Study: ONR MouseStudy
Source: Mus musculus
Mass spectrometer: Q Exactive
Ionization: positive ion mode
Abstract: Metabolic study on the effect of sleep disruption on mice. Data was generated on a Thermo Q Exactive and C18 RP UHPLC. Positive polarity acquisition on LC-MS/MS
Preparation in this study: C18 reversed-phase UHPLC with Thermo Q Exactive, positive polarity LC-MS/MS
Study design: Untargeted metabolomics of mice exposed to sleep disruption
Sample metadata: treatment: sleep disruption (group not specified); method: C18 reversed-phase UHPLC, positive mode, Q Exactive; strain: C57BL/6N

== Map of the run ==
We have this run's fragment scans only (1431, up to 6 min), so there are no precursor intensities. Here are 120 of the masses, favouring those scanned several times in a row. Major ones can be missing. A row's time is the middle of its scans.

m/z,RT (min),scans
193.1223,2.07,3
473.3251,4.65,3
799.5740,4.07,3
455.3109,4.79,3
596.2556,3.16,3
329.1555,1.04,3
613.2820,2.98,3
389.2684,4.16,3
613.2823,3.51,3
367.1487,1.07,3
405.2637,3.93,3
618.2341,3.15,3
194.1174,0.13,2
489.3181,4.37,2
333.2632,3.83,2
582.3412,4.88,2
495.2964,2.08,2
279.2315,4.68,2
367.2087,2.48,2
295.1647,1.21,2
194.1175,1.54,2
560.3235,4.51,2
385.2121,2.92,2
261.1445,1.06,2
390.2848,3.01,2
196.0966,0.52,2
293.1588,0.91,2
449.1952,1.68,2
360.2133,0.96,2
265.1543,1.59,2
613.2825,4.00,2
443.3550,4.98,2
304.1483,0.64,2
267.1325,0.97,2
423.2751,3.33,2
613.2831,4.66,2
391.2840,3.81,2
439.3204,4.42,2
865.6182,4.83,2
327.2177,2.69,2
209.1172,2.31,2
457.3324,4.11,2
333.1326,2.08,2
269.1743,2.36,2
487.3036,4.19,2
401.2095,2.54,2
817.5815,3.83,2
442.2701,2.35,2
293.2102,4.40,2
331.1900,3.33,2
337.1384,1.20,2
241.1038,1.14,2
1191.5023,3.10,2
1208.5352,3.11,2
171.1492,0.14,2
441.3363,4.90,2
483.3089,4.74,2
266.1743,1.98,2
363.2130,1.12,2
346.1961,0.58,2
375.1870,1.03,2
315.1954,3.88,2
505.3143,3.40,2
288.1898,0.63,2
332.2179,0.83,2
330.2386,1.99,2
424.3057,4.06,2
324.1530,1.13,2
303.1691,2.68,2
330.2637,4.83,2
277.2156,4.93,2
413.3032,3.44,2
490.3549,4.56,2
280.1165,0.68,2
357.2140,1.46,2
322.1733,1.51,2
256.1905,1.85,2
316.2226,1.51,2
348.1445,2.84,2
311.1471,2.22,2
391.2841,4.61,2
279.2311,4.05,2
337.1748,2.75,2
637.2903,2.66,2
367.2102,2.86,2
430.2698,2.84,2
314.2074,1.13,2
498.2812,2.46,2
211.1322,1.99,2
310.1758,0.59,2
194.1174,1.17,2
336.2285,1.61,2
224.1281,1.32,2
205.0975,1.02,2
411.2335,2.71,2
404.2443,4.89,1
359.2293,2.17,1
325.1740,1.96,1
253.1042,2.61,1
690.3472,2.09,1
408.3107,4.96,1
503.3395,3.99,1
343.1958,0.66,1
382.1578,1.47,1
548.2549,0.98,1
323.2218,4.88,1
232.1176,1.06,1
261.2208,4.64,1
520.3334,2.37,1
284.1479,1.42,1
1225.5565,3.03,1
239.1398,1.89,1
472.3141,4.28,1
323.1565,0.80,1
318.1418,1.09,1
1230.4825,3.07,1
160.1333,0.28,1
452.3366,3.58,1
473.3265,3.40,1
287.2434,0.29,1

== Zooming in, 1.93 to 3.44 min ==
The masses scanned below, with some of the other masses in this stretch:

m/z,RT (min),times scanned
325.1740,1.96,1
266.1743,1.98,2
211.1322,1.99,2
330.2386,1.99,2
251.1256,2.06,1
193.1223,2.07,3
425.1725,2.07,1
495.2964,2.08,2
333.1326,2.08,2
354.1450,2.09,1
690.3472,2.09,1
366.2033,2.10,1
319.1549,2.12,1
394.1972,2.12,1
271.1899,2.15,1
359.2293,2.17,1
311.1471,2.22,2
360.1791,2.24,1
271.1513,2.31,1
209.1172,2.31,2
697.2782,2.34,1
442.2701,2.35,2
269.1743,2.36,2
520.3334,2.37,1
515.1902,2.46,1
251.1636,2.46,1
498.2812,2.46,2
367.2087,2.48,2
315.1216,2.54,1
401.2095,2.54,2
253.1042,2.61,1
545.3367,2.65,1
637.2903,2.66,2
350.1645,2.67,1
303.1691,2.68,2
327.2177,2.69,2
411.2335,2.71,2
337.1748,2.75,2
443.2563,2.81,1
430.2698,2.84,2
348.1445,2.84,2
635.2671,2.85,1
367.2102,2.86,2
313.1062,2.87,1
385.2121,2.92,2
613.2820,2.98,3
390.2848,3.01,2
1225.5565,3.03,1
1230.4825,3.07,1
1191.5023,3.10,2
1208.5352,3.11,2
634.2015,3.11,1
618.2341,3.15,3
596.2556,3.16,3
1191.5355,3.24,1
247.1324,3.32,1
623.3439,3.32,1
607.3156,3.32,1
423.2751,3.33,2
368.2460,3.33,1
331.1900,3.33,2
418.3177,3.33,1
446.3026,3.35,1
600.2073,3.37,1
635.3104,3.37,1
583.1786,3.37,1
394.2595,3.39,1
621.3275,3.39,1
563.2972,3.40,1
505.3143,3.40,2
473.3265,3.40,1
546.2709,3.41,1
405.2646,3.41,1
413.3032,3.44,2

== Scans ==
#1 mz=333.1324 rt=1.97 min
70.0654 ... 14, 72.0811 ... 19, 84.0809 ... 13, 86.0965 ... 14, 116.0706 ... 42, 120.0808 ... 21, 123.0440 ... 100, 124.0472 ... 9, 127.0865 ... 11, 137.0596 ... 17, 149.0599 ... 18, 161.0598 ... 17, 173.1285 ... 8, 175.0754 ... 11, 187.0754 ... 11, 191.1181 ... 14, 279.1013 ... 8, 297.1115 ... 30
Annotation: Losses from the precursor: 2 H2O to 297.1115, C6H10O4 to 187.0754. By mass alone: 120.0808 C8H10N+, 116.0706 C5H10NO2+, 86.0965 C5H12N+, 84.0809 C5H10N+, 72.0811 C4H10N+, 70.0654 C4H8N+.

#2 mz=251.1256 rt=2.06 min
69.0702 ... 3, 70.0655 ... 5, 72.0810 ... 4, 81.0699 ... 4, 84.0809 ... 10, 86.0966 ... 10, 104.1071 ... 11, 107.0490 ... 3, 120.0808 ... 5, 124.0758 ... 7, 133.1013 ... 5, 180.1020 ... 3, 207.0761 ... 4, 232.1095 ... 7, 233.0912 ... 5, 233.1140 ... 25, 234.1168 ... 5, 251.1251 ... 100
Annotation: Losses from the precursor: H2O to 233.1140. By mass alone: 120.0808 C8H10N+, 104.1071 C5H14NO+, 86.0966 C5H12N+, 84.0809 C5H10N+, 81.0699 C6H9+, 72.0810 C4H10N+, 70.0655 C4H8N+, 69.0702 C5H9+.

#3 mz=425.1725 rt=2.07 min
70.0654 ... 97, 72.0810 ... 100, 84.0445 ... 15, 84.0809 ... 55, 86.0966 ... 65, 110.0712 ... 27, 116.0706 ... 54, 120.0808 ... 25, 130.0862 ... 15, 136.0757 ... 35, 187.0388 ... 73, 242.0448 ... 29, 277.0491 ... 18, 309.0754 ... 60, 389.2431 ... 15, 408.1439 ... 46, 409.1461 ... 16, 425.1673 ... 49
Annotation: Ion formula probably C23H25N2O6+. This scan alone may not settle the call.
Peak assignments: 425.1673: precursor; 408.1439: C23H22NO6+; 309.0754: C18H13O5+; 277.0491: C17H9O4+; 242.0448: C13H8NO4+; 187.0388: C11H7O3+; 136.0757: C8H10NO+; 130.0862: C6H12NO2+; 120.0808: C8H10N+; 116.0706: C5H10NO2+; 86.0966: C5H12N+; 84.0809: C5H10N+; 84.0445: C4H6NO+; 72.0810: C4H10N+; 70.0654: C4H8N+

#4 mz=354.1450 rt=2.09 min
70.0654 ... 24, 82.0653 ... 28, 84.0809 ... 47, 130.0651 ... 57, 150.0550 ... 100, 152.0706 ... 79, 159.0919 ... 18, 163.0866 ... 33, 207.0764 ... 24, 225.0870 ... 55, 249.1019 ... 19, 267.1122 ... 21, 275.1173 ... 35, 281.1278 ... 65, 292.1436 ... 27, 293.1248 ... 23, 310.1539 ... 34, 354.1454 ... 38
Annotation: Tentatively Cc1ncc(CO)c(C2NC(C(=O)O)Cc3c2[nH]c2ccccc32)c1O (C19H19N3O4, [M+H]+).
Chance of each structure for C19H19N3O4 [M+H]+: 53% Cc1ncc(CO)c(C2NC(C(=O)O)Cc3c2[nH]c2ccccc32)c1O; 47% other
Peak assignments: 354.1454: precursor; 310.1539: C18H20N3O2+; 292.1436: C18H18N3O+; 281.1278: C17H17N2O2+; 275.1173: C18H15N2O+; 267.1122: C16H15N2O2+; 249.1019: C16H13N2O+; 225.0870: C10H13N2O4+; 207.0764: C10H11N2O3+; 163.0866: C9H11N2O+; 159.0919: C10H11N2+; 152.0706: C8H10NO2+; 150.0550: C8H8NO2+; 130.0651: C9H8N+; 84.0809: C5H10N+; 82.0653: C5H8N+; 70.0654: C4H8N+

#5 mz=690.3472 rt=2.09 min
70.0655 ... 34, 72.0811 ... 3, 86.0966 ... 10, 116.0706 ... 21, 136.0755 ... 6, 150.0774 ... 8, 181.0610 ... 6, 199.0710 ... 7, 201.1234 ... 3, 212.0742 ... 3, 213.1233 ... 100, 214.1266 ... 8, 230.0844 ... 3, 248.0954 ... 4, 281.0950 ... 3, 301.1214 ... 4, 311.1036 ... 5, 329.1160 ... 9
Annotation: By mass alone: 116.0706 C5H10NO2+, 86.0966 C5H12N+, 70.0655 C4H8N+.

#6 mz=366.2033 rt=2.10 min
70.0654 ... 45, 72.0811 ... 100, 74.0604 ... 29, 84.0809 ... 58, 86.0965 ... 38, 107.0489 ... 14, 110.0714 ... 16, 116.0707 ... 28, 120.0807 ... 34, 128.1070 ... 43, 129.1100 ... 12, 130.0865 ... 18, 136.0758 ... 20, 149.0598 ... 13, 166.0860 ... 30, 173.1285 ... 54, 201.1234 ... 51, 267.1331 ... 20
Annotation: [M+H]+ of C18H27N3O5; a weak lead is Ser-Ile-Phe, CCC(C)C(NC(=O)C(N)CO)C(=O)NC(Cc1ccccc1)C(=O)O or something close to it. Likely class: Polypeptides.
Peak assignments: 267.1331: C13H19N2O4+; 201.1234: C9H17N2O3+; 173.1285: C8H17N2O2+; 166.0860: C9H12NO2+; 149.0598: C9H9O2+; 136.0758: C8H10NO+; 130.0865: C6H12NO2+; 128.1070: C7H14NO+; 120.0807: C8H10N+; 116.0707: C5H10NO2+; 110.0714: C5H8N3+; 107.0489: C7H7O+; 86.0965: C5H12N+; 84.0809: C5H10N+; 74.0604: C3H8NO+; 72.0811: C4H10N+; 70.0654: C4H8N+

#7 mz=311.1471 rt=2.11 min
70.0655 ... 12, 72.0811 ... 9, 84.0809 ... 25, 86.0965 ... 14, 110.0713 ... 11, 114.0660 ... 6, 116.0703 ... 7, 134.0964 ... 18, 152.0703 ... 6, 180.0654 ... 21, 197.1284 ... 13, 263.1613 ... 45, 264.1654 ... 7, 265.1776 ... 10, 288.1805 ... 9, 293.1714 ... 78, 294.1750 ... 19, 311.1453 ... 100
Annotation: By mass alone: 134.0964 C9H12N+, 116.0703 C5H10NO2+, 114.0660 C4H8N3O+, 86.0965 C5H12N+, 84.0809 C5H10N+, 72.0811 C4H10N+, 70.0655 C4H8N+.

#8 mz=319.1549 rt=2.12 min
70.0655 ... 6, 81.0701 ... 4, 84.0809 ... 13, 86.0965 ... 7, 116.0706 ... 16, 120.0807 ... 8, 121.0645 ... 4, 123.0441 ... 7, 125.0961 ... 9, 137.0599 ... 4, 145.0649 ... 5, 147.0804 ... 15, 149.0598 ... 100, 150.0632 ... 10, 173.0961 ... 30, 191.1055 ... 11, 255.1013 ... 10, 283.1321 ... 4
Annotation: Losses from the precursor: C6H10O4 to 173.0961. By mass alone: 123.0441 C7H7O2+, 120.0807 C8H10N+, 116.0706 C5H10NO2+, 86.0965 C5H12N+, 84.0809 C5H10N+, 70.0655 C4H8N+.

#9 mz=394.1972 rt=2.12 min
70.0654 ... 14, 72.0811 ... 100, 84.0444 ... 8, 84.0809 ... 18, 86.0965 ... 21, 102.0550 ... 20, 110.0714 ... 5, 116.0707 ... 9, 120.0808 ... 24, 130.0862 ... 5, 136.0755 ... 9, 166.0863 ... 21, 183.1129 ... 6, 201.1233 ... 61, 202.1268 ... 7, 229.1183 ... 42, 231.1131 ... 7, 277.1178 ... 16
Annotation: [M+H]+ of C19H27N3O6; a weak lead is Val-Glu-Phe, CC(C)C(N)C(=O)NC(CCC(=O)O)C(=O)NC(Cc1ccccc1)C(=O)O or something close to it. Likely class: Carboxylic acids and derivatives.
Peak assignments: 277.1178: C14H17N2O4+; 231.1131: C13H15N2O2+; 229.1183: C10H17N2O4+; 201.1233: C9H17N2O3+; 183.1129: C9H15N2O2+; 166.0863: C9H12NO2+; 136.0755: C8H10NO+; 130.0862: C6H12NO2+; 120.0808: C8H10N+; 116.0707: C5H10NO2+; 110.0714: C5H8N3+; 102.0550: C4H8NO2+; 86.0965: C5H12N+; 84.0809: C5H10N+; 84.0444: C4H6NO+; 72.0811: C4H10N+; 70.0654: C4H8N+

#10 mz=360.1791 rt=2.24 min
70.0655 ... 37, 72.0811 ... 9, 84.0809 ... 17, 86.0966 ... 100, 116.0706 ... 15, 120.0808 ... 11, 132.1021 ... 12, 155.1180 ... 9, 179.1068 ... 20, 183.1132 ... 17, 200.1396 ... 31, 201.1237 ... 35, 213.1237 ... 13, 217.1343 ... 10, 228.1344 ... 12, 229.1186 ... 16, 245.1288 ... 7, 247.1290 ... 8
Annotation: By mass alone: 155.1180 C8H15N2O+, 132.1021 C6H14NO2+, 120.0808 C8H10N+, 116.0706 C5H10NO2+, 86.0966 C5H12N+, 84.0809 C5H10N+, 72.0811 C4H10N+, 70.0655 C4H8N+.

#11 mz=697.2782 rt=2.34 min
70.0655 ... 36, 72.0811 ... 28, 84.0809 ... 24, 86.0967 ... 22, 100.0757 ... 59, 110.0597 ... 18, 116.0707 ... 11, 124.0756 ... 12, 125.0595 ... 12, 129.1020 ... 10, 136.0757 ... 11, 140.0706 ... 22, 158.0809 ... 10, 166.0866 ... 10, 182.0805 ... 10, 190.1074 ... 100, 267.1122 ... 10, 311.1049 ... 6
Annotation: By mass alone: 116.0707 C5H10NO2+, 86.0967 C5H12N+, 84.0809 C5H10N+, 72.0811 C4H10N+, 70.0655 C4H8N+. Tentative formulas, best first: C27H45N4O17+ 0.15.

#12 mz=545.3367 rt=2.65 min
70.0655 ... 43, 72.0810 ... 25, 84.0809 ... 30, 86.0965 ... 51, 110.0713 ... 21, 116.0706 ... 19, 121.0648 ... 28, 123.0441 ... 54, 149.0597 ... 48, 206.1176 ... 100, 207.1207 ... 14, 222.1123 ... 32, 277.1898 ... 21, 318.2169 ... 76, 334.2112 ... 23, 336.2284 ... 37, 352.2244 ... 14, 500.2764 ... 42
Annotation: By mass alone: 123.0441 C7H7O2+, 121.0648 C8H9O+, 116.0706 C5H10NO2+, 86.0965 C5H12N+, 84.0809 C5H10N+, 72.0810 C4H10N+, 70.0655 C4H8N+.

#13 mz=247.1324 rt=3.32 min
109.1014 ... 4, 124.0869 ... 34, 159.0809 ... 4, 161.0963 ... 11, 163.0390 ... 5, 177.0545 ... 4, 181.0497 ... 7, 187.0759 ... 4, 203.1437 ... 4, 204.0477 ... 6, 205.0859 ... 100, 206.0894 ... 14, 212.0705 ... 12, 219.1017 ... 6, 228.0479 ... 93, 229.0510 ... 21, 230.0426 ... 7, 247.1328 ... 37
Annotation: Composition C15H19O3+; not identified further.

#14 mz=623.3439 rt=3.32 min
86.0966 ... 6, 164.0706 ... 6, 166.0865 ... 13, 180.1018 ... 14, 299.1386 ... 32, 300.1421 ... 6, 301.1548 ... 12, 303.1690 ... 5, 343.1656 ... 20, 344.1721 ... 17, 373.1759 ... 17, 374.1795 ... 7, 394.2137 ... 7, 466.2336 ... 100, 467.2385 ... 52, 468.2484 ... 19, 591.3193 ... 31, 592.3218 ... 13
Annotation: Ion formula probably C34H47N4O7+.
Peak assignments: 591.3193: C33H43N4O6+; 468.2484: C26H34N3O5+; 466.2336: C26H32N3O5+; 373.1759: C20H25N2O5+; 344.1721: C16H26NO7+; 343.1656: C19H23N2O4+; 303.1690: C17H23N2O3+; 301.1548: C17H21N2O3+; 299.1386: C17H19N2O3+; 180.1018: C10H14NO2+; 166.0865: C9H12NO2+; 164.0706: C9H10NO2+; 86.0966: C5H12N+

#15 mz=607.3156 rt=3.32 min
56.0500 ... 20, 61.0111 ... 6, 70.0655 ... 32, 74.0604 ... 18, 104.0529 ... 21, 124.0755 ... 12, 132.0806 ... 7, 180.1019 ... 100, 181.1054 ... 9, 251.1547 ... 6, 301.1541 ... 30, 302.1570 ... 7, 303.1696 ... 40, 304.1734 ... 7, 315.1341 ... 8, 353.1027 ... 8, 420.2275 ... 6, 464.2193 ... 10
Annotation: C33H43N4O7+; most likely C33H42N4O7 as [M+H]+. No structure assigned. Likely class: Tetrapyrroles and derivatives.
Peak assignments: 464.2193: C26H30N3O5+; 420.2275: C25H30N3O3+; 353.1027: C20H17O6+; 315.1341: C17H19N2O4+; 303.1696: C17H23N2O3+; 301.1541: C17H21N2O3+; 251.1547: C17H19N2+; 180.1019: C10H14NO2+; 132.0806: C9H10N+; 124.0755: C7H10NO+; 74.0604: C3H8NO+; 70.0655: C4H8N+; 56.0500: C3H6N+

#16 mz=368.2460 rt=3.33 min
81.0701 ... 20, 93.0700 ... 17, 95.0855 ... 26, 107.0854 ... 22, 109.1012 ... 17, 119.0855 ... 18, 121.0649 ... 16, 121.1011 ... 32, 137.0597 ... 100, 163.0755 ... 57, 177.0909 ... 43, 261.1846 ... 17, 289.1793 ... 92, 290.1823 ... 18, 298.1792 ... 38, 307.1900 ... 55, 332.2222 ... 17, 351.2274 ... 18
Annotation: By mass alone: 121.0649 C8H9O+, 119.0855 C9H11+, 109.1012 C8H13+, 107.0854 C8H11+, 95.0855 C7H11+, 93.0700 C7H9+, 81.0701 C6H9+.

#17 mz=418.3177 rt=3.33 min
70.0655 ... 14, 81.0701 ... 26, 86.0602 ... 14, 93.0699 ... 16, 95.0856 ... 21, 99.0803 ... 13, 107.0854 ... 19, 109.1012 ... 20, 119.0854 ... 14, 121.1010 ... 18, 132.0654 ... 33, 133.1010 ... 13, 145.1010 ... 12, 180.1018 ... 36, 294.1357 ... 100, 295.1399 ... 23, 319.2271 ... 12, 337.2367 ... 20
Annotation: Ion formula probably C22H44NO6+. This spectrum alone may not be enough to confirm it.
Peak assignments: 337.2367: C20H33O4+; 319.2271: C20H31O3+; 180.1018: C10H14NO2+; 145.1010: C11H13+; 119.0854: C9H11+; 109.1012: C8H13+; 107.0854: C8H11+; 99.0803: C6H11O+; 95.0856: C7H11+; 93.0699: C7H9+; 81.0701: C6H9+

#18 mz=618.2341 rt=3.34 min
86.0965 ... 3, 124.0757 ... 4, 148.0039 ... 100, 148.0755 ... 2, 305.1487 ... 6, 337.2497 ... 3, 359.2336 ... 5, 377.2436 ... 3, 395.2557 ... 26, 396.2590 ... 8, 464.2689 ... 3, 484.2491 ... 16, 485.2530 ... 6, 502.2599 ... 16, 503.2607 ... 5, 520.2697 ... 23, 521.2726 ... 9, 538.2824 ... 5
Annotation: [M+Na]+ of C26H45NO10S2; a weak lead is 3-Sulfocholyltaurine, CC(CCC(=O)NCCS(=O)(=O)O)C1CCC2C3C(O)CC4CC(OS(=O)(=O)O)CCC4(C)C3CC(O)C12C or something close to it. Likely class: Steroids and steroid derivatives.
Chance of each structure for C26H45NO10S2 [M+Na]+: 14% 3-Sulfocholyltaurine, CC(CCC(=O)NCCS(=O)(=O)O)C1CCC2C3C(O)CC4CC(OS(=O)(=O)O)CCC4(C)C3CC(O)C12C; 9% CC(CCC(=O)NCCS(=O)(=O)O)C1CCC2C3C(OS(=O)(=O)O)CC4CC(O)CCC4(C)C3CC(O)C12C; 7% CC(CCC(=O)NCCS(=O)(=O)O)C1CCC2C3C(OS(=O)(=O)O)C(O)C4CC(O)CCC4(C)C3CCC12C; 70% other
Peak assignments: 538.2824: C26H45NNaO7S+; 520.2697: C26H43NNaO6S+

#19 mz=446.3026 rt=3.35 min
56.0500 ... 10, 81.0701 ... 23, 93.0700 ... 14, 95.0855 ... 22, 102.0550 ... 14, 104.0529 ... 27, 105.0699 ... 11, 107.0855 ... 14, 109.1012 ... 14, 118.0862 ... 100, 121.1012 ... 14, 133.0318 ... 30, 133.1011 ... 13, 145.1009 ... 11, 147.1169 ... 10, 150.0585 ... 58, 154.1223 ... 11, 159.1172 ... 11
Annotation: By mass alone: 159.1172 C12H15+, 147.1169 C11H15+, 145.1009 C11H13+, 118.0862 C5H12NO2+, 109.1012 C8H13+, 107.0855 C8H11+, 105.0699 C8H9+, 102.0550 C4H8NO2+, 95.0855 C7H11+, 93.0700 C7H9+, 81.0701 C6H9+, 56.0500 C3H6N+.

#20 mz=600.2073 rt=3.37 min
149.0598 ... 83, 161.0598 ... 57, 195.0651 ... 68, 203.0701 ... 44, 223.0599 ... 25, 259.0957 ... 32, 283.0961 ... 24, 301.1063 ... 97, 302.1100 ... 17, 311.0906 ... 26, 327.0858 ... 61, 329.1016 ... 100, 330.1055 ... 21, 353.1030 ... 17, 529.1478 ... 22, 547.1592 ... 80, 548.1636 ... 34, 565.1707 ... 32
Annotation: C30H34NO12+; most likely C30H30O12 as [M+NH4]+. No structure assigned.
Peak assignments: 565.1707: C30H29O11+; 547.1592: C30H27O10+; 529.1478: C30H25O9+; 353.1030: C20H17O6+; 329.1016: C18H17O6+; 327.0858: C18H15O6+; 311.0906: C18H15O5+; 301.1063: C17H17O5+; 283.0961: C17H15O4+; 259.0957: C15H15O4+; 223.0599: C11H11O5+; 203.0701: C12H11O3+; 195.0651: C10H11O4+; 161.0598: C10H9O2+; 149.0598: C9H9O2+

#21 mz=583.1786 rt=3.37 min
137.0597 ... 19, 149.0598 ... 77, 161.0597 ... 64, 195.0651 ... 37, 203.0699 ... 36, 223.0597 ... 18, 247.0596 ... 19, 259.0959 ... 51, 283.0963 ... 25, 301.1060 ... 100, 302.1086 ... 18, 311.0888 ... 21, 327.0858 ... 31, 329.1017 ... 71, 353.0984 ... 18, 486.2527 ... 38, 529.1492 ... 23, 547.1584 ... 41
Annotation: Comes out with scan 20, and the two masses fit one molecule, C30H30O12, as [M+NH4]+ there and [M+H]+ here. Without that clue: Losses from the precursor: 2 H2O to 547.1584, 3 H2O to 529.1492.

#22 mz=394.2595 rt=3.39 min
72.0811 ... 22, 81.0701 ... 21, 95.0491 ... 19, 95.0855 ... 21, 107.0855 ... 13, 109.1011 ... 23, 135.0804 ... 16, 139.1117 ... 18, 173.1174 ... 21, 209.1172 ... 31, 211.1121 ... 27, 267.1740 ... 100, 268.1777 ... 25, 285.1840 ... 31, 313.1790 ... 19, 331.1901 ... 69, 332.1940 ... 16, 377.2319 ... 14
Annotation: Ion formula probably C22H36NO5+.
Peak assignments: 377.2319: C22H33O5+; 331.1901: C20H27O4+; 313.1790: C20H25O3+; 285.1840: C19H25O2+; 267.1740: C19H23O+; 211.1121: C15H15O+; 209.1172: C12H17O3+; 173.1174: C9H17O3+; 139.1117: C9H15O+; 135.0804: C9H11O+; 109.1011: C8H13+; 107.0855: C8H11+; 95.0855: C7H11+; 95.0491: C6H7O+; 81.0701: C6H9+

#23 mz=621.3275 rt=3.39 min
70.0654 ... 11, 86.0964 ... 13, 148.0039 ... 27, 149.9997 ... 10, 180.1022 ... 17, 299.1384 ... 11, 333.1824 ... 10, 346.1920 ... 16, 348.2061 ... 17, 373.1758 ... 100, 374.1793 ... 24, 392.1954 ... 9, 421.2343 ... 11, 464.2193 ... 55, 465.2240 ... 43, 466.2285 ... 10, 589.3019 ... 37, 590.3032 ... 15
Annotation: Ion formula probably C34H45N4O7+.
Peak assignments: 589.3019: C33H41N4O6+; 465.2240: C26H31N3O5+•; 464.2193: C26H30N3O5+; 421.2343: C22H33N2O6+; 392.1954: C23H26N3O3+; 373.1758: C20H25N2O5+; 348.2061: C22H26N3O+; 346.1920: C22H24N3O+; 333.1824: C18H25N2O4+; 299.1384: C17H19N2O3+; 180.1022: C10H14NO2+; 86.0964: C5H12N+; 70.0654: C4H8N+

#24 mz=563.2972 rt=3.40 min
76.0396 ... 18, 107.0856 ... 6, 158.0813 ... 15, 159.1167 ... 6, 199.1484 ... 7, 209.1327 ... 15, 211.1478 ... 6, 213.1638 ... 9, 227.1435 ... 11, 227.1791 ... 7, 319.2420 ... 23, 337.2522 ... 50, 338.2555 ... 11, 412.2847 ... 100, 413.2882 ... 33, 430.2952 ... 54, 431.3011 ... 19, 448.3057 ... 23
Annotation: Composition C26H47N2O9S+; not identified further.

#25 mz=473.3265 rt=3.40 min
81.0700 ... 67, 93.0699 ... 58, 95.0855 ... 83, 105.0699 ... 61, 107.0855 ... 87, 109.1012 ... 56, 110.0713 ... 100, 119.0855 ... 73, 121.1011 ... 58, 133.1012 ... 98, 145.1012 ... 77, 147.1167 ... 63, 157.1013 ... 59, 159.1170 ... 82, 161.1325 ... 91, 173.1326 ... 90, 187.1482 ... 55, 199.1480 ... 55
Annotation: Composition C29H45O5+; not identified further.
Peak assignments: 199.1480: C15H19+; 187.1482: C14H19+; 173.1326: C13H17+; 161.1325: C12H17+; 159.1170: C12H15+; 157.1013: C12H13+; 147.1167: C11H15+; 145.1012: C11H13+; 119.0855: C9H11+; 109.1012: C8H13+; 107.0855: C8H11+; 105.0699: C8H9+; 95.0855: C7H11+; 93.0699: C7H9+; 81.0700: C6H9+

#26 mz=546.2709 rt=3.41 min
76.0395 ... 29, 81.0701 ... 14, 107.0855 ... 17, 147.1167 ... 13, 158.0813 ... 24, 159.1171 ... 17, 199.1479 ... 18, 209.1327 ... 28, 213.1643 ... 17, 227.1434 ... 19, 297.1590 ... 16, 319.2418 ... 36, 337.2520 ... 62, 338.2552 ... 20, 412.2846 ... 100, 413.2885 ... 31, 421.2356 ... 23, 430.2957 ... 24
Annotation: Composition C26H44NO9S+; not identified further. Likely class: Steroids and steroid derivatives.
Peak assignments: 337.2520: C24H33O+; 319.2418: C24H31+; 227.1434: C16H19O+; 213.1643: C16H21+; 209.1327: C16H17+; 199.1479: C15H19+; 159.1171: C12H15+; 158.0813: C7H12NO3+; 147.1167: C11H15+; 107.0855: C8H11+; 81.0701: C6H9+; 76.0395: C2H6NO2+

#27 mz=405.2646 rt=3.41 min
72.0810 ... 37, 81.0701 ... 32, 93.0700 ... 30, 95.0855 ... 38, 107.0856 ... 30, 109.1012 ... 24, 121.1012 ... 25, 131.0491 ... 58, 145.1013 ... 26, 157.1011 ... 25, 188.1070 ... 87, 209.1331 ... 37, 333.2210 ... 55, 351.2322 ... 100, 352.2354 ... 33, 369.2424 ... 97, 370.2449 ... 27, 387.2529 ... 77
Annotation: C24H37O5+; most likely C24H36O5 as [M+H]+. No structure assigned. Likely class: Steroids and steroid derivatives.
Chance of each structure for C24H36O5 [M+H]+: 7% 3alpha,12alpha-Dihydroxy-6-oxo-5beta-chol-7-en-24-oic Acid, CC(CCC(=O)O)C1CCC2C3=CC(=O)C4CC(O)CCC4(C)C3CC(O)C21C; 7% 2beta,3beta-Dihydroxy-6-oxo-5alpha-chol-7-en-24-oic acid, CC(CCC(=O)O)C1CCC2C3=CC(=O)C4CC(O)C(O)CC4(C)C3CCC21C; 6% 6,7-diketolithocholic acid, CC(CCC(=O)O)C1CCC2C3C(=O)C(=O)C4CC(O)CCC4(C)C3CCC12C; 6% 7alpha,12alpha-dihydroxy-3-oxochol-4-en-24-oate, CC(CCC(=O)O)C1CCC2C3C(O)CC4=CC(=O)CCC4(C)C3CC(O)C12C; 5% 3alpha-Hydroxy-1,7-dioxo-5beta-cholan-24-oic Acid, CC(CCC(=O)O)C1CCC2C3C(=O)CC4CC(O)CC(=O)C4(C)C3CCC12C; 69% other
Peak assignments: 387.2529: C24H35O4+; 369.2424: C24H33O3+; 351.2322: C24H31O2+; 333.2210: C24H29O+; 209.1331: C16H17+; 157.1011: C12H13+; 145.1013: C11H13+; 131.0491: C9H7O+; 109.1012: C8H13+; 107.0856: C8H11+; 95.0855: C7H11+; 93.0700: C7H9+; 81.0701: C6H9+

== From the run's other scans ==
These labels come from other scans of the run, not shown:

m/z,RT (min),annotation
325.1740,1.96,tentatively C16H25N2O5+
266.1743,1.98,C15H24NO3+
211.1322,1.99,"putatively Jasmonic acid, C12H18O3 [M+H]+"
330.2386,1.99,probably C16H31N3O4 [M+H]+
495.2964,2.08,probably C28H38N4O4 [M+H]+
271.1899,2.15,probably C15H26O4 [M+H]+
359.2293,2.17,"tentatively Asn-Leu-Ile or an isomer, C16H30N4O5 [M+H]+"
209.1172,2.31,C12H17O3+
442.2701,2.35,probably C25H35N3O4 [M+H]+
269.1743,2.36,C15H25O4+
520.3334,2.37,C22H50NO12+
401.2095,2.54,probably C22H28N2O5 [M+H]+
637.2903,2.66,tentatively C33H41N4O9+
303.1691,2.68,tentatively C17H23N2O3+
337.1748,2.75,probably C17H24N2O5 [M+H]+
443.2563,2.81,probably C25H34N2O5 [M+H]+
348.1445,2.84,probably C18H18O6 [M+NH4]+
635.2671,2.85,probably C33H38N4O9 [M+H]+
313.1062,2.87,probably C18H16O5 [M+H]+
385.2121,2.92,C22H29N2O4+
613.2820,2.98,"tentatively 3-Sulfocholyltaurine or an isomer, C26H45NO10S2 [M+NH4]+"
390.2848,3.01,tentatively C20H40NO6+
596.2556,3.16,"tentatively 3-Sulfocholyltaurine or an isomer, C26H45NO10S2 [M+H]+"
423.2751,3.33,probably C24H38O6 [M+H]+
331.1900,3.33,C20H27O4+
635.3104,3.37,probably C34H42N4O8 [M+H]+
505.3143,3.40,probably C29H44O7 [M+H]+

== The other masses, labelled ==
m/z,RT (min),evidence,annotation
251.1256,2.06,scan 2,unassigned
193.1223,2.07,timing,probably [M+H-H2O]+ of the molecule that gives 211.1322 (putatively Jasmonic acid)
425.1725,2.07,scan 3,tentatively C23H25N2O6+
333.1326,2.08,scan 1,unassigned
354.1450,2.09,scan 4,"tentatively Cc1ncc(CO)c(C2NC(C(=O)O)Cc3c2[nH]c2ccccc32)c1O, C19H19N3O4 [M+H]+"
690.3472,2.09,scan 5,unassigned
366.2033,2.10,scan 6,"tentatively Ser-Ile-Phe or an isomer, C18H27N3O5 [M+H]+"
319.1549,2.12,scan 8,unassigned
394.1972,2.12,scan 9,"tentatively Val-Glu-Phe or an isomer, C19H27N3O6 [M+H]+"
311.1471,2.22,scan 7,unassigned
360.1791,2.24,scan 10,unassigned
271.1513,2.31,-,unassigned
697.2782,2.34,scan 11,unassigned
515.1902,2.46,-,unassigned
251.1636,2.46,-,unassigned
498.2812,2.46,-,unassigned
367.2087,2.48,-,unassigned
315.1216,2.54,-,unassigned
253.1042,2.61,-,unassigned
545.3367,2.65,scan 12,unassigned
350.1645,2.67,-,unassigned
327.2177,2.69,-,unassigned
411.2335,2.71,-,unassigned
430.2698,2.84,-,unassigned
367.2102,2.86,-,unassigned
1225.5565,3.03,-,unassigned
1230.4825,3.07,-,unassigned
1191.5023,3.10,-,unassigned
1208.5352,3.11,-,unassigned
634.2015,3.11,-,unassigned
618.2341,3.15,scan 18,"tentatively 3-Sulfocholyltaurine or an isomer, C26H45NO10S2 [M+Na]+"
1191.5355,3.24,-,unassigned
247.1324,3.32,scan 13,probably C15H19O3+
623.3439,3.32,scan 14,tentatively C34H47N4O7+
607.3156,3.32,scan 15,probably C33H42N4O7 [M+H]+
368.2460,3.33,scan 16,unassigned
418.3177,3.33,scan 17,tentatively C22H44NO6+
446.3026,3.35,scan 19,unassigned
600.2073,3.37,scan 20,probably C30H30O12 [M+NH4]+
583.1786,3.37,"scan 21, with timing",probably [M+H]+ of the molecule that gives 600.2073 (C30H30O12)
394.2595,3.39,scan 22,tentatively C22H36NO5+
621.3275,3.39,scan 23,tentatively C34H45N4O7+
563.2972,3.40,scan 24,probably C26H47N2O9S+
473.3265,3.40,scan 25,C29H45O5+
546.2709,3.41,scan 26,C26H44NO9S+
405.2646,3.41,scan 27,probably C24H36O5 [M+H]+
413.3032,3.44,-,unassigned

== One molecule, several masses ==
- At 1.99 min, 2 masses probably come from one molecule, putatively Jasmonic acid (C12H18O3): 211.1322 [M+H]+ and 193.1223 [M+H-H2O]+.
- At 3.37 min, 2 masses probably come from one molecule, C30H30O12: 600.2073 [M+NH4]+ and 583.1786 [M+H]+.